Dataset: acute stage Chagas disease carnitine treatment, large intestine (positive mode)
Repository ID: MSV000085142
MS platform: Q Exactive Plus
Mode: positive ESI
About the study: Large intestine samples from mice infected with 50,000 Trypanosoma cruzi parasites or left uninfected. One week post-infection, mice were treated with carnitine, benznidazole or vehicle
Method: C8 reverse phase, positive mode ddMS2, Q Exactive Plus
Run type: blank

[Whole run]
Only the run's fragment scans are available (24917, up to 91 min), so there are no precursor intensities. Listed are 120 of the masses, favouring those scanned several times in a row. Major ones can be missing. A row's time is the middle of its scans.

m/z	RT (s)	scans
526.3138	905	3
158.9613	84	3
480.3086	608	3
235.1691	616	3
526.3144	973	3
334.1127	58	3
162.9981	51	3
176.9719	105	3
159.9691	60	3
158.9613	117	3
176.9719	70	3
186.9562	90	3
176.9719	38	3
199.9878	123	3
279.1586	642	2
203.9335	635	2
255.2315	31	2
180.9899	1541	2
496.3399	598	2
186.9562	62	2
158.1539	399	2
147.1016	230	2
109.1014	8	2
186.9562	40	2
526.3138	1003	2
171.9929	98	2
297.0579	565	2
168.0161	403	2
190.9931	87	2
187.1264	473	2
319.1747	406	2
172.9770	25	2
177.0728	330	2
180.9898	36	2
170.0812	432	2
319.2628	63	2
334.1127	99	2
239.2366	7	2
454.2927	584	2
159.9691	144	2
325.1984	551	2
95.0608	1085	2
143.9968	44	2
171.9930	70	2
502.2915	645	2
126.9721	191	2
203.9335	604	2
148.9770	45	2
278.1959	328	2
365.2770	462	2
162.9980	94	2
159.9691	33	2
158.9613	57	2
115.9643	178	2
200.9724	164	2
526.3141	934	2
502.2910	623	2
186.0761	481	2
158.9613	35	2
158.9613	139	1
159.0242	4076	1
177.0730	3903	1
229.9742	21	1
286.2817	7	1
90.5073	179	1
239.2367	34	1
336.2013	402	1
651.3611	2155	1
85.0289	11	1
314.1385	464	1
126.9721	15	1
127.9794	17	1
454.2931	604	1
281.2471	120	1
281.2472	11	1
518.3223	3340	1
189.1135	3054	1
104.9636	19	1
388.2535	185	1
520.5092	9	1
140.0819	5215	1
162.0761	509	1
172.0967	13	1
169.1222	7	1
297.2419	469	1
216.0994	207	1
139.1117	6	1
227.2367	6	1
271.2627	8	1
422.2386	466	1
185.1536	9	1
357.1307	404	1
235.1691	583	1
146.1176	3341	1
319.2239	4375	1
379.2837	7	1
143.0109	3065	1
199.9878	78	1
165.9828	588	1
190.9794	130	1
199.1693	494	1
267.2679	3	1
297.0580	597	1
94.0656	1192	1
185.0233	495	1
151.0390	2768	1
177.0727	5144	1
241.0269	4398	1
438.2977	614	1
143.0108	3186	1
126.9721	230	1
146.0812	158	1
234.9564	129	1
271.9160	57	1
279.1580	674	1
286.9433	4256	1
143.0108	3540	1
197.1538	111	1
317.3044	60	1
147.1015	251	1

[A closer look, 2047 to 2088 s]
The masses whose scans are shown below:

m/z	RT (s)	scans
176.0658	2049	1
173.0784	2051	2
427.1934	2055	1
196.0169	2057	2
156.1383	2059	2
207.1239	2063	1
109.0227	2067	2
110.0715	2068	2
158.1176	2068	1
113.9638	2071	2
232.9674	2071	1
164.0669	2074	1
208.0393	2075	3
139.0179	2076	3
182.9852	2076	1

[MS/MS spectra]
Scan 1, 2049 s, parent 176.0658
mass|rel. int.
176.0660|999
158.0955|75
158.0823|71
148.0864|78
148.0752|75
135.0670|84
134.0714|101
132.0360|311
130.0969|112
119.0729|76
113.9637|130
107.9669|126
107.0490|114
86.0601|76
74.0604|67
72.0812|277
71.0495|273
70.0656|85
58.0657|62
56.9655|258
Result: Small ions: 74.0604 C3H8NO+.

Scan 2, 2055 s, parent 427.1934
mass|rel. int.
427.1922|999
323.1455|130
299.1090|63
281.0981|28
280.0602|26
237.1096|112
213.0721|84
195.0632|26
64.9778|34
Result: Ion C19H32NaO9+, likely [M+Na]+ of C19H32O9; structure open.

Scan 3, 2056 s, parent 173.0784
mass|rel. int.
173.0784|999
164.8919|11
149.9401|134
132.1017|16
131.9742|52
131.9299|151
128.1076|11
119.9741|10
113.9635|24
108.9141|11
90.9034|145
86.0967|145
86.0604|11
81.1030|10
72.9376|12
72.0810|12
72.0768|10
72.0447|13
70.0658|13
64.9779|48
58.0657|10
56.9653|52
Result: No confident match or formula.

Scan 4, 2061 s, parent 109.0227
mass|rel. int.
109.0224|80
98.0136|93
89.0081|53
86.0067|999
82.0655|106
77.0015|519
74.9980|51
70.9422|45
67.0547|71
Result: No confident match or formula.

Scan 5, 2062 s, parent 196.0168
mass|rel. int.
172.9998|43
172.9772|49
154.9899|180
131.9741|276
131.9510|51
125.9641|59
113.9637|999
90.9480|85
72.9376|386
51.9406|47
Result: Likely inorganic or metal-containing ion. Confidence 0.80.

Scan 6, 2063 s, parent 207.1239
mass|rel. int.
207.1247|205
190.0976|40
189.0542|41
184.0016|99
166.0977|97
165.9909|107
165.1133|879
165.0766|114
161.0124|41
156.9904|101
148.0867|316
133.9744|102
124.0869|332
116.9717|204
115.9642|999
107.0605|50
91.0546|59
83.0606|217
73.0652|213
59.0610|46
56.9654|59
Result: Ion formula C10H15N4O+; adduct and structure open. Confidence 0.95.
Annotated peaks:
- 59.0610: C2H7N2+
- 73.0652: C4H9O+
- 83.0606: C4H7N2+
- 91.0546: C7H7+
- 107.0605: C6H7N2+
- 124.0869: C6H10N3+ (loss of C4H5NO)
- 148.0867: C8H10N3+ (loss of C2H5NO)
- 165.0766: C7H9N4O+ (loss of C3H6)
- 165.1133: C8H13N4+ (loss of C2H2O)
- 166.0977: C8H12N3O+ (loss of C2H3N)
- 190.0976: C10H12N3O+ (loss of NH3)
- 207.1247: C10H15N4O+ (precursor)

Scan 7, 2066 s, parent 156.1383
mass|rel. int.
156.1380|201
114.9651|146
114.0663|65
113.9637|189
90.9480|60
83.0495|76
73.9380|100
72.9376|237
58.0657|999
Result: Likely Triacetonamine, CC1(C)CC(=O)CC(C)(C)N1 (C9H17NO, [M+H]+). Confidence 0.88. Likely class: Piperidines.
Chance of each structure for C9H17NO [M+H]+:
- Triacetonamine, CC1(C)CC(=O)CC(C)(C)N1 (88%)
- none of these (12%)
Annotated peaks:
- 58.0657: C3H8N+ (loss of C6H10O)
- 83.0495: C5H7O+ (loss of C4H11N)
- 156.1380: C9H18NO+ (precursor)

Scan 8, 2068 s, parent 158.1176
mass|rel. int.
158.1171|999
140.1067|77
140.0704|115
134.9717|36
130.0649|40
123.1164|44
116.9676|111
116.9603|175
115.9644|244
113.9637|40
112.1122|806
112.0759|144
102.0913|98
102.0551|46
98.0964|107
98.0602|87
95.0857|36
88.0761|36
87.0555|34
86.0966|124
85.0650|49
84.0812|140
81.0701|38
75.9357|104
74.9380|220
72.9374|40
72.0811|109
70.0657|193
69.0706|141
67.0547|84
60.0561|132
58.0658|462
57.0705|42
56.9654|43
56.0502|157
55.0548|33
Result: Ion C8H16NO2+, likely [M+H]+ of C8H15NO2; structure open. Confidence 0.76.
Annotated peaks:
- 55.0548: C4H7+
- 56.0502: C3H6N+
- 57.0705: C4H9+
- 58.0658: C3H8N+
- 67.0547: C5H7+ (loss of C3H9NO2)
- 69.0706: C5H9+ (loss of C3H7NO2)
- 70.0657: C4H8N+ (loss of C4H8O2)
- 72.0811: C4H10N+ (loss of C4H6O2)
- 81.0701: C6H9+ (loss of C2H7NO2)
- 84.0812: C5H10N+ (loss of C3H6O2)
- 85.0650: C5H9O+ (loss of C3H7NO)
- 86.0966: C5H12N+ (loss of C3H4O2)
- 88.0761: C4H10NO+ (loss of C4H6O)
- 95.0857: C7H11+ (loss of CH5NO2)
- 98.0602: C5H8NO+ (loss of C3H8O)
- 98.0964: C6H12N+ (loss of C2H4O2)
- 102.0551: C4H8NO2+ (loss of C4H8)
- 102.0913: C5H12NO+ (loss of C3H4O)
- 112.0759: C6H10NO+ (loss of C2H6O)
- 112.1122: C7H14N+ (loss of CH2O2)
- 140.1067: C8H14NO+ (loss of H2O)
- 158.1171: C8H16NO2+ (precursor)

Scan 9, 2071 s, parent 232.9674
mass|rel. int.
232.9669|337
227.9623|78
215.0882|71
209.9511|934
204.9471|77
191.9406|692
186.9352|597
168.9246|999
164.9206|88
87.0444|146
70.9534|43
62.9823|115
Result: Likely inorganic or metal-containing ion. Confidence 0.80.

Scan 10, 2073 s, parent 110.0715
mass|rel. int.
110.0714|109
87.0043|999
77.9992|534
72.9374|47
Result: Tentative composition C5H8N3+. A better scan would help confirm this. Some main peaks are unassigned, so the spectrum may be mixed.

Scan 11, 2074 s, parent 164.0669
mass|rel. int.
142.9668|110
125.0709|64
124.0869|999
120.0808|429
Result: No annotation.

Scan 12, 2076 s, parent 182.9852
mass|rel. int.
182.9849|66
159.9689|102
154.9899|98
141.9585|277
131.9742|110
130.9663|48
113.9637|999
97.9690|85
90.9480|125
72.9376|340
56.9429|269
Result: Likely inorganic or metal-containing ion. Confidence 0.80.

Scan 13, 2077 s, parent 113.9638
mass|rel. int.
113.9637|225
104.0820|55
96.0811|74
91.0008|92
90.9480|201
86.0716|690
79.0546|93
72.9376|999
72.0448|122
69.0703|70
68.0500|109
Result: Likely iron adduct ion: FeC2H4NO+. Confidence 0.97.

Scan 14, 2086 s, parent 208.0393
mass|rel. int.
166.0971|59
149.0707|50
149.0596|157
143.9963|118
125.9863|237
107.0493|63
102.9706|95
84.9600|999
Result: Likely inorganic or metal-containing ion. Confidence 0.80.

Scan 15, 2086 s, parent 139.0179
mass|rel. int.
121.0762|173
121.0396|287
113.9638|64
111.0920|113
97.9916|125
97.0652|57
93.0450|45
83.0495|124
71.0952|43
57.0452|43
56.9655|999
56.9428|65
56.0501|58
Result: Unknown.

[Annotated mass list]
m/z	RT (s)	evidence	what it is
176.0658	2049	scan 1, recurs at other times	unlabelled (perhaps background, or a peak's tail)
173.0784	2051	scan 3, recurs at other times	unlabelled (perhaps background, or a peak's tail)
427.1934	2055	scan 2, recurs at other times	probably C19H32O9 [M+Na]+ (perhaps background, or a peak's tail)
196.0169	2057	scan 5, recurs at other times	probably an inorganic or metal-containing ion (perhaps background, or a peak's tail)
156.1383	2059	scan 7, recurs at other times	likely Triacetonamine, C9H17NO [M+H]+, usually a lab contaminant (perhaps background, or a peak's tail)
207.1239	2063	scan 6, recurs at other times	C10H15N4O+ (perhaps background, or a peak's tail)
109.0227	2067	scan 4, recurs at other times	unlabelled (perhaps background, or a peak's tail)
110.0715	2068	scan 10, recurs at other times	tentatively C5H8N3+ (the spectrum may be mixed) (perhaps background, or a peak's tail)
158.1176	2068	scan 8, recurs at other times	probably C8H15NO2 [M+H]+ (perhaps background, or a peak's tail)
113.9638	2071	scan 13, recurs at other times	probably an iron adduct ion (perhaps background, or a peak's tail)
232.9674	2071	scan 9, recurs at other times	probably an inorganic or metal-containing ion (perhaps background, or a peak's tail)
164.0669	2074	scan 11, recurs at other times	unlabelled (perhaps background, or a peak's tail)
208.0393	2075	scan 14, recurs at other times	probably an inorganic or metal-containing ion (perhaps background, or a peak's tail)
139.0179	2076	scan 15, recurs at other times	unlabelled (perhaps background, or a peak's tail)
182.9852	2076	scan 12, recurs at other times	probably an inorganic or metal-containing ion (perhaps background, or a peak's tail)